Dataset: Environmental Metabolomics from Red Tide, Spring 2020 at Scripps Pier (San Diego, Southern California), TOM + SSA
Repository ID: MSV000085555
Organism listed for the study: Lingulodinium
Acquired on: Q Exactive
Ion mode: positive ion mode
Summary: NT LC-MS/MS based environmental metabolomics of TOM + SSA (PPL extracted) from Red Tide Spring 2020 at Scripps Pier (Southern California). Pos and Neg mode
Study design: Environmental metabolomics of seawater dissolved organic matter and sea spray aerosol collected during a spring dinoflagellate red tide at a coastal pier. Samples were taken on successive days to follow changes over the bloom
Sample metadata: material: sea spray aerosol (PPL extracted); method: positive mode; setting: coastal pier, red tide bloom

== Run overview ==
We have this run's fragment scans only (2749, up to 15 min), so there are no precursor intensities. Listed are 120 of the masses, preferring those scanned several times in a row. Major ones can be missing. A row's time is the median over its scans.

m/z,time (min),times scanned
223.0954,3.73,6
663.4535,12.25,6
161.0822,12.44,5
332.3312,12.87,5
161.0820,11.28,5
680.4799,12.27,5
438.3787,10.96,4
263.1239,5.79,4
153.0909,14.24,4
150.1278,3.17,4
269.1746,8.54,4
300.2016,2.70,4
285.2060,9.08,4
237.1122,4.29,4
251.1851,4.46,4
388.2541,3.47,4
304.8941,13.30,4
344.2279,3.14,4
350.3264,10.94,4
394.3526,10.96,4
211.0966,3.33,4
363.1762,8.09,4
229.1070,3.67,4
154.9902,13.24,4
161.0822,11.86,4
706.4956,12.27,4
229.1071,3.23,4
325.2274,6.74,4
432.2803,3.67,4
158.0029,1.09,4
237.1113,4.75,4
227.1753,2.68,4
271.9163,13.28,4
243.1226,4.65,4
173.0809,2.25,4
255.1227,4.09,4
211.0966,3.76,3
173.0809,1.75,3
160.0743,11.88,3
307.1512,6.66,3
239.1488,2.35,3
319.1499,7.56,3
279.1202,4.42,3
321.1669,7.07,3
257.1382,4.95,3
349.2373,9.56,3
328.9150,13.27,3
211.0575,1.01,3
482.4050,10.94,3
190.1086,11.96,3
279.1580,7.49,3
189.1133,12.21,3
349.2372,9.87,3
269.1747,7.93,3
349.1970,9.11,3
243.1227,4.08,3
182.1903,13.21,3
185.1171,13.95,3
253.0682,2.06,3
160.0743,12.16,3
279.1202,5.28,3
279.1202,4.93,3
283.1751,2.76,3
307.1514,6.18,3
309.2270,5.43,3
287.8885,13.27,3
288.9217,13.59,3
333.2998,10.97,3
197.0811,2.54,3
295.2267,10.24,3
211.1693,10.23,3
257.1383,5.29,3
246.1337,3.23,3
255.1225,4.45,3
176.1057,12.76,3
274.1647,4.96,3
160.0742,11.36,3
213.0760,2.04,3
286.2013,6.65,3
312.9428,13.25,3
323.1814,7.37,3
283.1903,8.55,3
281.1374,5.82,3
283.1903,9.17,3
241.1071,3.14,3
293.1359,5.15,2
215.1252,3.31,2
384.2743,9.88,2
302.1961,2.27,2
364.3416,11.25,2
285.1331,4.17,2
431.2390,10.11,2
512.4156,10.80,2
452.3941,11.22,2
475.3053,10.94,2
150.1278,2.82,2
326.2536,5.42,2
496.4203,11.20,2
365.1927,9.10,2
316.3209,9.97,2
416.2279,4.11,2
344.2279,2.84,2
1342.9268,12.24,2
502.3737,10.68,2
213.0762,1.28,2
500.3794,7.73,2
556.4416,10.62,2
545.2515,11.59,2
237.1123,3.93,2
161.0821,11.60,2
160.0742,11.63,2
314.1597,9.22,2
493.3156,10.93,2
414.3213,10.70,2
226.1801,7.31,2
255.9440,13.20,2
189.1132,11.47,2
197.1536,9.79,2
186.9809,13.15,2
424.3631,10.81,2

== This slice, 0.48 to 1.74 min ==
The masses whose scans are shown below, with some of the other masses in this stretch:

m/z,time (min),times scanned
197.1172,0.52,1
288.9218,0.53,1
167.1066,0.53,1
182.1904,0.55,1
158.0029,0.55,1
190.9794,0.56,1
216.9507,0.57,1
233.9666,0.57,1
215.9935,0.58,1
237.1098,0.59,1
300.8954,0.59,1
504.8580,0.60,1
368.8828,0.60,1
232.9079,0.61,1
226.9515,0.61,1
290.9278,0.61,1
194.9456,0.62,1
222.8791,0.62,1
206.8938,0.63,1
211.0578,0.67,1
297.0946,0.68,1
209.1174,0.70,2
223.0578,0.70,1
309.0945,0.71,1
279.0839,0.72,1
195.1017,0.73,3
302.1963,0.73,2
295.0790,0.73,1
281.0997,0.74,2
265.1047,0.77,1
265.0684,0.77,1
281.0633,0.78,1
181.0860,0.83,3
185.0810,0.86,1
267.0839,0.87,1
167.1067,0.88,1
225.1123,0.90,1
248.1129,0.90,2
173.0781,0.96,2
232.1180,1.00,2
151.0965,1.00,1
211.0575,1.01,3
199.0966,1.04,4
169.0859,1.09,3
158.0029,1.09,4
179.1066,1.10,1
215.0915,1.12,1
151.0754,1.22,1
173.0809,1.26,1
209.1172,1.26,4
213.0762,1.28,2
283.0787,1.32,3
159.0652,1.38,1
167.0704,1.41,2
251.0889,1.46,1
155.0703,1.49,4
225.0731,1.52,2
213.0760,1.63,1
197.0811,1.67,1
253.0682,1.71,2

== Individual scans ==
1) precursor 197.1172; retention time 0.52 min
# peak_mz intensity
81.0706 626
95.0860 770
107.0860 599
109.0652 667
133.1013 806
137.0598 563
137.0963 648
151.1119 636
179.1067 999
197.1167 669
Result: Ion C11H17O3+, likely [M+H]+ of C11H16O3; structure open. (p = 0.76).
Ranked candidates for C11H16O3 [M+H]+: Loliolide, CC1(C)CC(O)CC2(C)OC(=O)C=C12, p=0.15; other, p=0.85
Peak assignments: 81.0706 C6H9+; 95.0860 C7H11+; 107.0860 C8H11+ loss of C3H6O3; 109.0652 C7H9O+ loss of C4H8O2; 137.0598 C8H9O2+ loss of C3H8O; 151.1119 C10H15O+ loss of CH2O2; 179.1067 C11H15O2+ loss of H2O; 197.1167 precursor

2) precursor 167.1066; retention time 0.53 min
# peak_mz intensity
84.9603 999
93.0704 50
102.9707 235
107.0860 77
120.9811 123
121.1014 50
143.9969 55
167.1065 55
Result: Ion C10H15O2+, likely [M+H]+ of C10H14O2; structure open. Much of the strong signal is not assigned to this ion.

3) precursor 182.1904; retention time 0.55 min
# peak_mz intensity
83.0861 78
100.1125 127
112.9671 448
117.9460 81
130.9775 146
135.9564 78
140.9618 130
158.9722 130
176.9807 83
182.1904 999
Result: Best ion formula, uncertain: C12H24N+. This spectrum alone may not be enough to confirm it.

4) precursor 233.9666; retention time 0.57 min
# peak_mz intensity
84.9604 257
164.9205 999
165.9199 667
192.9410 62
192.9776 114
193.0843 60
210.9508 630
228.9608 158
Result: Reads as inorganic or metal-containing ion. (p = 0.80)

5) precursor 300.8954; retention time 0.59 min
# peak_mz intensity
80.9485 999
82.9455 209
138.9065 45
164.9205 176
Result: Reads as inorganic or metal-containing ion. (p = 0.80)

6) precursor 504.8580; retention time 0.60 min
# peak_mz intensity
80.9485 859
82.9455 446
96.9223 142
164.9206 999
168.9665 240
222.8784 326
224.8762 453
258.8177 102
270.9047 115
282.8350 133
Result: Reads as inorganic or metal-containing ion. (p = 0.80)

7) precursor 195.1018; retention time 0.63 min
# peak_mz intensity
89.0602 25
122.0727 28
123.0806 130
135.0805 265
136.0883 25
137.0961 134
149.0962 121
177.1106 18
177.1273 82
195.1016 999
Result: Composition C11H15O3+; not identified further. (p = 1.00).
Peak assignments: 122.0727 C8H10O+•; 195.1016 precursor

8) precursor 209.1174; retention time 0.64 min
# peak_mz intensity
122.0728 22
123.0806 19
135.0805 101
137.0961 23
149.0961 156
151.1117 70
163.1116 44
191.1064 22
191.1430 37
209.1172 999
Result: Composition C12H17O3+; not identified further. (p = 1.00).
Peak assignments: 122.0728 C8H10O+•; 151.1117 C10H15O+ loss of C2H2O2; 163.1116 C11H15O+ loss of CH2O2; 191.1064 C12H15O2+ loss of H2O; 209.1172 precursor

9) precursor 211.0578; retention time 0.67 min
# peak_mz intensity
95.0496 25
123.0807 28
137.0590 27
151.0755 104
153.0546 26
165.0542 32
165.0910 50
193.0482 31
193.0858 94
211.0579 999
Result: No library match. No formula scored well. Neutral losses: H2O to 193.0482. Low-mass fragments fit 95.0496 C6H7O+.

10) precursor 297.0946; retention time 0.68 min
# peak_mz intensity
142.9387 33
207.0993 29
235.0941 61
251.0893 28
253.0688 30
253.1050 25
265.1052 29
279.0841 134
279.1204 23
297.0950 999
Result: Ion C12H18NaO7+, likely [M+Na]+ of C12H18O7; structure open. (p = 0.93).
Peak assignments: 207.0993 C10H16NaO3+ loss of C2H2O4; 235.0941 C11H16NaO4+ loss of CH2O3; 251.0893 C11H16NaO5+ loss of CH2O2; 253.0688 C10H14NaO6+ loss of C2H4O; 253.1050 C11H18NaO5+ loss of CO2; 279.0841 C12H16NaO6+ loss of H2O; 297.0950 precursor

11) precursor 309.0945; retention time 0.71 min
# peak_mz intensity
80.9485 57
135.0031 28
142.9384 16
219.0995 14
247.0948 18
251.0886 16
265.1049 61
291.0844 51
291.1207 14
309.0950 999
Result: Ion C13H18NaO7+, likely [M+Na]+ of C13H18O7; structure open. (p = 0.97).
Peak assignments: 219.0995 C11H16NaO3+ loss of C2H2O4; 247.0948 C12H16NaO4+ loss of CH2O3; 251.0886 C11H16NaO5+ loss of C2H2O2; 265.1049 C12H18NaO5+ loss of CO2; 291.0844 C13H16NaO6+ loss of H2O; 309.0950 precursor

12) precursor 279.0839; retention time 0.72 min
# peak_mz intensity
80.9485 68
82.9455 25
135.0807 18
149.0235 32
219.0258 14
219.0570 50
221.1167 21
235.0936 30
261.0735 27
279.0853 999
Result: Composition C12H16NaO6+; not identified further. Another ion of the same compound would help confirm this.

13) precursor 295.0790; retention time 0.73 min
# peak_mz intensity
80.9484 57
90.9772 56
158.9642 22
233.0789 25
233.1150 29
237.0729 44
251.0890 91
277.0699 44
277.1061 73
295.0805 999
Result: Ion C12H16NaO7+, likely [M+Na]+ of C12H16O7; structure open.

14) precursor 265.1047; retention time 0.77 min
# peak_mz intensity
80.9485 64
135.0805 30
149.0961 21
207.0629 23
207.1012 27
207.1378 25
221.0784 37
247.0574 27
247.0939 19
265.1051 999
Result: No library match. No formula scored well. Neutral losses: H2O to 247.0939.

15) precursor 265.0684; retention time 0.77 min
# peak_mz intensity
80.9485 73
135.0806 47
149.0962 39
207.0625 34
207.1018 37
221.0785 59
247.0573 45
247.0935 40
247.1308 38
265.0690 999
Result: Best ion formula, uncertain: C11H14NaO6+. Another ion of the same compound would help confirm this. (p = 0.77).
Peak assignments: 207.0625 C9H12NaO4+ loss of C2H2O2; 221.0785 C10H14NaO4+ loss of CO2; 247.0573 C11H12NaO5+ loss of H2O; 265.0690 precursor

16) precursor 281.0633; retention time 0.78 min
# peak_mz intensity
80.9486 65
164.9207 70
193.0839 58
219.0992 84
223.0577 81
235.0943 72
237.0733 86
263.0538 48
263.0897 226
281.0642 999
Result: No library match. No formula scored well. Neutral losses: H2O to 263.0538, CO2 to 237.0733.

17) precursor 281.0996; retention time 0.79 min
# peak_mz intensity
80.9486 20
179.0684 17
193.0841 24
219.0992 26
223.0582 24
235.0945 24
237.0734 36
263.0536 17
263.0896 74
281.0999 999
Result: Ion C12H18NaO6+, likely [M+Na]+ of C12H18O6; structure open. (p = 0.74).
Peak assignments: 179.0684 C8H12NaO3+; 193.0841 C9H14NaO3+ loss of C3H4O3; 219.0992 C11H16NaO3+ loss of CH2O3; 223.0582 C9H12NaO5+ loss of C3H6O; 235.0945 C11H16NaO4+ loss of CH2O2; 237.0734 C10H14NaO5+ loss of C2H4O; 263.0896 C12H16NaO5+ loss of H2O; 281.0999 precursor

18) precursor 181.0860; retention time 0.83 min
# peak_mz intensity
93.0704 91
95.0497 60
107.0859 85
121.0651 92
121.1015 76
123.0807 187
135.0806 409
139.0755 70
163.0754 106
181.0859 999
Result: Composition C10H13O3+; not identified further. (p = 1.00).
Peak assignments: 93.0704 C7H9+ loss of C3H4O3; 95.0497 C6H7O+ loss of C4H6O2; 107.0859 C8H11+ loss of C2H2O3; 121.0651 C8H9O+ loss of C2H4O2; 139.0755 C8H11O2+ loss of C2H2O; 163.0754 C10H11O2+ loss of H2O; 181.0859 precursor

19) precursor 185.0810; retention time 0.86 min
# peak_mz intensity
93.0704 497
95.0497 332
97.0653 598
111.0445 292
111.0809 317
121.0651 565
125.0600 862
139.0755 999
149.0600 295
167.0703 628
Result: Composition C9H13O4+; not identified further. (p = 0.97).
Peak assignments: 93.0704 C7H9+ loss of C2H4O4; 95.0497 C6H7O+ loss of C3H6O3; 97.0653 C6H9O+ loss of C3H4O3; 111.0445 C6H7O2+ loss of C3H6O2; 111.0809 C7H11O+ loss of C2H2O3; 121.0651 C8H9O+ loss of CH2O2 + H2O; 125.0600 C7H9O2+ loss of C2H4O2; 139.0755 C8H11O2+ loss of CH2O2; 149.0600 C9H9O2+ loss of 2 H2O; 167.0703 C9H11O3+ loss of H2O

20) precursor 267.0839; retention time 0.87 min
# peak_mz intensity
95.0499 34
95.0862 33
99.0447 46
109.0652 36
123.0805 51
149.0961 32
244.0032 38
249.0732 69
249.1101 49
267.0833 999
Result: Ion C11H16NaO6+, likely [M+Na]+ of C11H16O6; structure open. (p = 0.92).
Peak assignments: 95.0499 C6H7O+; 95.0862 C7H11+; 99.0447 C5H7O2+; 109.0652 C7H9O+; 249.0732 C11H14NaO5+ loss of H2O; 267.0833 precursor

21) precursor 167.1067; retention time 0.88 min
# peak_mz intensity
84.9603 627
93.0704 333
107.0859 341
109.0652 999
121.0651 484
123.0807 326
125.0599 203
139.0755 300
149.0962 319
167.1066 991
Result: Composition C10H15O2+; not identified further. (p = 1.00).
Peak assignments: 93.0704 C7H9+ loss of C3H6O2; 107.0859 C8H11+ loss of C2H4O2; 109.0652 C7H9O+ loss of C3H6O; 121.0651 C8H9O+ loss of C2H6O; 125.0599 C7H9O2+ loss of C3H6; 139.0755 C8H11O2+ loss of C2H4; 167.1066 precursor

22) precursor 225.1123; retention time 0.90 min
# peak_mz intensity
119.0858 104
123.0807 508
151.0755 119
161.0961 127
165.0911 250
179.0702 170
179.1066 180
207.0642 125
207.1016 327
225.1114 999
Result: Composition C12H17O4+; not identified further. (p = 1.00).
Peak assignments: 119.0858 C9H11+; 151.0755 C9H11O2+ loss of C3H6O2; 161.0961 C11H13O+ loss of CH2O2 + H2O; 165.0911 C10H13O2+ loss of C2H4O2; 179.0702 C10H11O3+ loss of C2H6O; 179.1066 C11H15O2+ loss of CH2O2; 207.1016 C12H15O3+ loss of H2O; 225.1114 precursor

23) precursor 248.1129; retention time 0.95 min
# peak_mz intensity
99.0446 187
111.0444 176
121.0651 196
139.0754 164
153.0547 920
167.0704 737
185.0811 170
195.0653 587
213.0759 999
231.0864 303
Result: Ion C10H18NO6+, likely [M+NH4]+ of C10H14O6; structure open. (p = 0.99).
Peak assignments: 99.0446 C5H7O2+; 111.0444 C6H7O2+; 121.0651 C8H9O+; 139.0754 C8H11O2+; 153.0547 C8H9O3+; 167.0704 C9H11O3+; 185.0811 C9H13O4+ loss of CH5NO2; 195.0653 C10H11O4+ loss of 2 H2O + NH3; 213.0759 C10H13O5+ loss of H2O + NH3; 231.0864 C10H15O6+ loss of NH3

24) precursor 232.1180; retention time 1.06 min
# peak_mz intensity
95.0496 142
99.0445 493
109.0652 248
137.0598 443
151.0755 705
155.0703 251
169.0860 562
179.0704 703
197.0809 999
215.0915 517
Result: Ion C10H18NO5+, likely [M+NH4]+ of C10H14O5; structure open. (p = 0.99).
Peak assignments: 95.0496 C6H7O+; 99.0445 C5H7O2+; 109.0652 C7H9O+; 137.0598 C8H9O2+; 151.0755 C9H11O2+; 155.0703 C8H11O3+ loss of C2H7NO2; 169.0860 C9H13O3+ loss of CH5NO2; 179.0704 C10H11O3+ loss of 2 H2O + NH3; 197.0809 C10H13O4+ loss of H2O + NH3; 215.0915 C10H15O5+ loss of NH3

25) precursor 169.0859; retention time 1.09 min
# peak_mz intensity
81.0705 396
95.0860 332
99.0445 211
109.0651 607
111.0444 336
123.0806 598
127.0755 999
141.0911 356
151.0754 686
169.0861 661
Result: Composition C9H13O3+; not identified further. (p = 1.00).
Peak assignments: 81.0705 C6H9+ loss of C3H4O3; 95.0860 C7H11+ loss of C2H2O3; 99.0445 C5H7O2+ loss of C4H6O; 109.0651 C7H9O+ loss of C2H4O2; 111.0444 C6H7O2+ loss of C3H6O; 127.0755 C7H11O2+ loss of C2H2O; 141.0911 C8H13O2+ loss of CO; 151.0754 C9H11O2+ loss of H2O; 169.0861 precursor

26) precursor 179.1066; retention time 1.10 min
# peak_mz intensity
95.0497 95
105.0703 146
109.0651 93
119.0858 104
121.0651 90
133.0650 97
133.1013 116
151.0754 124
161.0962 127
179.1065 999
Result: Composition C11H15O2+; not identified further. (p = 1.00).
Peak assignments: 95.0497 C6H7O+ loss of C5H8O; 105.0703 C8H9+ loss of C3H6O2; 109.0651 C7H9O+ loss of C4H6O; 119.0858 C9H11+ loss of C2H4O2; 121.0651 C8H9O+ loss of C3H6O; 133.0650 C9H9O+ loss of C2H6O; 151.0754 C9H11O2+ loss of C2H4; 161.0962 C11H13O+ loss of H2O; 179.1065 precursor

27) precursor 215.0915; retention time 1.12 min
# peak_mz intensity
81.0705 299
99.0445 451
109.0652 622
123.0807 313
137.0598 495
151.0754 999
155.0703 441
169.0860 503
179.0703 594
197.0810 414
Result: Composition C10H15O5+; not identified further. (p = 1.00).
Peak assignments: 81.0705 C6H9+; 99.0445 C5H7O2+; 109.0652 C7H9O+; 137.0598 C8H9O2+ loss of C2H6O3; 151.0754 C9H11O2+ loss of CH2O2 + H2O; 155.0703 C8H11O3+ loss of C2H4O2; 169.0860 C9H13O3+ loss of CH2O2; 179.0703 C10H11O3+ loss of 2 H2O; 197.0810 C10H13O4+ loss of H2O

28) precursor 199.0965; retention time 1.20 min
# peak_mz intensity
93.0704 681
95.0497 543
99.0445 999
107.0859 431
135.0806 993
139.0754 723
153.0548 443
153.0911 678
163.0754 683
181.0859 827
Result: Ion C10H15O4+, likely [M+H]+ of C10H14O4; structure open. (p = 0.84).
Peak assignments: 93.0704 C7H9+; 95.0497 C6H7O+; 99.0445 C5H7O2+; 107.0859 C8H11+ loss of C2H4O4; 139.0754 C8H11O2+ loss of C2H4O2; 153.0548 C8H9O3+ loss of C2H6O; 153.0911 C9H13O2+ loss of CH2O2; 163.0754 C10H11O2+ loss of 2 H2O; 181.0859 C10H13O3+ loss of H2O

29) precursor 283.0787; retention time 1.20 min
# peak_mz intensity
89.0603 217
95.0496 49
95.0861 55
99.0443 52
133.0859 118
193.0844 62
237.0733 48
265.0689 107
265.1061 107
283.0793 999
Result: Ion C11H16NaO7+, likely [M+Na]+ of C11H16O7; structure open. (p = 0.77).
Peak assignments: 89.0603 C4H9O2+; 95.0496 C6H7O+; 95.0861 C7H11+; 99.0443 C5H7O2+; 193.0844 C9H14NaO3+ loss of C2H2O4; 237.0733 C10H14NaO5+ loss of CH2O2; 265.0689 C11H14NaO6+ loss of H2O; 283.0793 precursor

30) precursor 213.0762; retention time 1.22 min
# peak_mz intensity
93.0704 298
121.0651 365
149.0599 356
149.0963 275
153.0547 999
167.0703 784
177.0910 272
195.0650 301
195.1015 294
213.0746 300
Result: Composition C10H13O5+; not identified further. (p = 1.00).
Peak assignments: 93.0704 C7H9+; 121.0651 C8H9O+ loss of C2H4O4; 149.0599 C9H9O2+ loss of CH2O2 + H2O; 153.0547 C8H9O3+ loss of C2H4O2; 167.0703 C9H11O3+ loss of CH2O2; 195.0650 C10H11O4+ loss of H2O; 213.0746 precursor

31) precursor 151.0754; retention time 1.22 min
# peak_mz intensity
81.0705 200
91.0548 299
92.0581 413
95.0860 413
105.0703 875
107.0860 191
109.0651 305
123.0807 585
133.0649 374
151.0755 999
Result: Composition C9H11O2+; not identified further. (p = 1.00).
Peak assignments: 81.0705 C6H9+ loss of C3H2O2; 91.0548 C7H7+ loss of C2H4O2; 95.0860 C7H11+ loss of C2O2; 105.0703 C8H9+ loss of CH2O2; 107.0860 C8H11+ loss of CO2; 109.0651 C7H9O+ loss of C2H2O; 133.0649 C9H9O+ loss of H2O; 151.0755 precursor

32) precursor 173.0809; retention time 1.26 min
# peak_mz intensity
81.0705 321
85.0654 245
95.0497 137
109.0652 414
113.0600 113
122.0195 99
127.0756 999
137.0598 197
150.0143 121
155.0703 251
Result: Composition C8H13O4+; not identified further. (p = 1.00).
Peak assignments: 81.0705 C6H9+ loss of C2H4O4; 85.0654 C5H9O+ loss of C3H4O3; 95.0497 C6H7O+ loss of C2H6O3; 109.0652 C7H9O+ loss of CH2O2 + H2O; 113.0600 C6H9O2+ loss of C2H4O2; 127.0756 C7H11O2+ loss of CH2O2; 137.0598 C8H9O2+ loss of 2 H2O; 155.0703 C8H11O3+ loss of H2O

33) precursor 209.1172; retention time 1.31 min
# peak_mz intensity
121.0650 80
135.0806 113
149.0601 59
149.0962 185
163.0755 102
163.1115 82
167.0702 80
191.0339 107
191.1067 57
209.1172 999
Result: Composition C12H17O3+; not identified further. (p = 1.00).
Peak assignments: 121.0650 C8H9O+ loss of C4H8O2; 149.0601 C9H9O2+ loss of C3H8O; 163.0755 C10H11O2+ loss of C2H6O; 163.1115 C11H15O+ loss of CH2O2; 167.0702 C9H11O3+ loss of C3H6; 191.1067 C12H15O2+ loss of H2O; 209.1172 precursor

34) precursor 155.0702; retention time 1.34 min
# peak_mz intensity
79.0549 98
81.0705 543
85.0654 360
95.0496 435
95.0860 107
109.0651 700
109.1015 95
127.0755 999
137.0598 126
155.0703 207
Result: Level 3: related to the [M+H]+ ion of 4-hydroxyphenylacetic acid, O=C(O)Cc1ccc(O)cc1, with +H2 (+2.0157 Da). That gives C8H10O3 ([M+H]+). The formula is firmer than the structure.
Peak assignments: 79.0549 C6H7+ loss of C2H4O3; 81.0705 C6H9+ loss of C2H2O3; 85.0654 C5H9O+ loss of C3H2O2; 95.0496 C6H7O+ loss of C2H4O2; 109.0651 C7H9O+ loss of CH2O2; 127.0755 C7H11O2+ loss of CO; 155.0703 precursor

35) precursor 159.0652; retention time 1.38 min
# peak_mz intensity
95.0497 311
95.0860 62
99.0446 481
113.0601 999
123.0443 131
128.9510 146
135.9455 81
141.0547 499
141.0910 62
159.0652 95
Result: Composition C7H11O4+; not identified further. (p = 1.00).
Peak assignments: 95.0497 C6H7O+ loss of CH2O2 + H2O; 99.0446 C5H7O2+ loss of C2H4O2; 113.0601 C6H9O2+ loss of CH2O2; 123.0443 C7H7O2+ loss of 2 H2O; 141.0547 C7H9O3+ loss of H2O; 159.0652 precursor

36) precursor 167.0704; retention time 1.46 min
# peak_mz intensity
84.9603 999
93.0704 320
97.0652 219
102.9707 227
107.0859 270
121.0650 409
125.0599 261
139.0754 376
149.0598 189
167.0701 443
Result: Composition C9H11O3+; not identified further. (p = 1.00).
Peak assignments: 93.0704 C7H9+ loss of C2H2O3; 97.0652 C6H9O+ loss of C3H2O2; 121.0650 C8H9O+ loss of CH2O2; 125.0599 C7H9O2+ loss of C2H2O; 139.0754 C8H11O2+ loss of CO; 149.0598 C9H9O2+ loss of H2O; 167.0701 precursor

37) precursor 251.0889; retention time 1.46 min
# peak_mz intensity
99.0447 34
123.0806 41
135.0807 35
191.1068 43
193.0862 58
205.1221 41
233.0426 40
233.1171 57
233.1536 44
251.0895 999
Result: Ion C11H16NaO5+, likely [M+Na]+ of C11H16O5; structure open. (p = 0.81).
Peak assignments: 99.0447 C5H7O2+; 193.0862 C11H13O3+; 251.0895 precursor

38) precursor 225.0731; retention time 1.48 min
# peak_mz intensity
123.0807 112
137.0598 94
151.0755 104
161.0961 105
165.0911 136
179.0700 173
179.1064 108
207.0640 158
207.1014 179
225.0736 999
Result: Ion C9H14NaO5+, likely [M+Na]+ of C9H14O5; structure open. A better scan would help confirm this. (p = 0.72).
Peak assignments: 137.0598 C8H9O2+; 151.0755 C9H11O2+; 207.0640 C9H12NaO4+ loss of H2O; 225.0736 precursor

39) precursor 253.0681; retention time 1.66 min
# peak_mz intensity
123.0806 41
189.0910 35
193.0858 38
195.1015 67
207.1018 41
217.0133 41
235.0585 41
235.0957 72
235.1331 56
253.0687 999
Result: Composition C10H14NaO6+; not identified further. Another ion of the same compound would help confirm this.

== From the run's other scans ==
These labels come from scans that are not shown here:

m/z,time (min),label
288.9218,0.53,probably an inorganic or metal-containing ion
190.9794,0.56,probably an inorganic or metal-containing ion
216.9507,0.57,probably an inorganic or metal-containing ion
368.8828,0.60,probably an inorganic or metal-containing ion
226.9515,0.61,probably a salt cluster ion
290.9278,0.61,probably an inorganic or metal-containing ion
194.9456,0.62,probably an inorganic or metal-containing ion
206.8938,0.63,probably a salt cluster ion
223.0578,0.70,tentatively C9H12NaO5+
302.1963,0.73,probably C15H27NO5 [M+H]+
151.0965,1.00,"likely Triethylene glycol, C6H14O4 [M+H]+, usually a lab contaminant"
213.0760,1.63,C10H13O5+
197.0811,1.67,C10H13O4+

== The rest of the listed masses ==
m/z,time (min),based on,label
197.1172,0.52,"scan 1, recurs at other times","probably C11H16O3 [M+H]+ (perhaps background, or a peak's tail)"
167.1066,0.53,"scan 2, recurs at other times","probably C10H14O2 [M+H]+ (the spectrum may be mixed) (perhaps background, or a peak's tail)"
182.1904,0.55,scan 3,tentatively C12H24N+
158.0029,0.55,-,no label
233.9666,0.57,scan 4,probably an inorganic or metal-containing ion
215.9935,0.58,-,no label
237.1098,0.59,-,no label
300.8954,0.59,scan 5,probably an inorganic or metal-containing ion
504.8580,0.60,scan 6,probably an inorganic or metal-containing ion
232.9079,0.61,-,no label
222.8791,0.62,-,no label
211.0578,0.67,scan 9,no label
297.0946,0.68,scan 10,probably C12H18O7 [M+Na]+
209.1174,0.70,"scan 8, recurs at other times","C12H17O3+ (perhaps background, or a peak's tail)"
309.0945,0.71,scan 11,probably C13H18O7 [M+Na]+
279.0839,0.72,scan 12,probably C12H16NaO6+
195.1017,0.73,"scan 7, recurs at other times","C11H15O3+ (perhaps background, or a peak's tail)"
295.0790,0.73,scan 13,probably C12H16O7 [M+Na]+
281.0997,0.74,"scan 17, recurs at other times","probably C12H18O6 [M+Na]+ (perhaps background, or a peak's tail)"
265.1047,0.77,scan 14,no label
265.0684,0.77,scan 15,tentatively C11H14NaO6+
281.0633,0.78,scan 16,no label
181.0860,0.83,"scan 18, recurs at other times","C10H13O3+ (perhaps background, or a peak's tail)"
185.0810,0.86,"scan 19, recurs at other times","C9H13O4+ (perhaps background, or a peak's tail)"
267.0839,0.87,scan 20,probably C11H16O6 [M+Na]+
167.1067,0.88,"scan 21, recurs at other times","C10H15O2+ (perhaps background, or a peak's tail)"
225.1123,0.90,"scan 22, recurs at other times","C12H17O4+ (perhaps background, or a peak's tail)"
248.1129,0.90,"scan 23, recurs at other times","probably C10H14O6 [M+NH4]+ (perhaps background, or a peak's tail)"
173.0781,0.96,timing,"probably [M+Na]+ of the molecule that gives 151.0965 (likely Triethylene glycol), usually a lab contaminant"
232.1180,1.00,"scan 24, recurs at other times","probably C10H14O5 [M+NH4]+ (perhaps background, or a peak's tail)"
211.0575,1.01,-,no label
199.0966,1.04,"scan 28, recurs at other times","probably C10H14O4 [M+H]+ (perhaps background, or a peak's tail)"
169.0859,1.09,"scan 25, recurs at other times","C9H13O3+ (perhaps background, or a peak's tail)"
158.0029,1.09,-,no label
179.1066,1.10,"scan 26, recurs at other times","C11H15O2+ (perhaps background, or a peak's tail)"
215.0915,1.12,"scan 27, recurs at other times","C10H15O5+ (perhaps background, or a peak's tail)"
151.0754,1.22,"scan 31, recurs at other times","C9H11O2+ (perhaps background, or a peak's tail)"
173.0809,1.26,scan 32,C8H13O4+
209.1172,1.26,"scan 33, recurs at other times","C12H17O3+ (perhaps background, or a peak's tail)"
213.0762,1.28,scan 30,C10H13O5+
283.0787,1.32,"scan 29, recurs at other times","probably C11H16O7 [M+Na]+ (perhaps background, or a peak's tail)"
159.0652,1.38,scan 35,C7H11O4+
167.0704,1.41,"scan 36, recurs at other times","C9H11O3+ (perhaps background, or a peak's tail)"
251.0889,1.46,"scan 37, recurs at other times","probably C11H16O5 [M+Na]+ (perhaps background, or a peak's tail)"
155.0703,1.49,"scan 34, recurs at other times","probably C8H10O3 [M+H]+ (perhaps background, or a peak's tail)"
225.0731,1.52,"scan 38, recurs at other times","probably C9H14O5 [M+Na]+ (perhaps background, or a peak's tail)"
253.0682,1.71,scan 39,probably C10H14NaO6+

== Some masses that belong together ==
- At 1.00 min, 2 masses probably come from one molecule, likely Triethylene glycol (C6H14O4), usually a lab contaminant: 151.0965 [M+H]+ and 173.0781 [M+Na]+.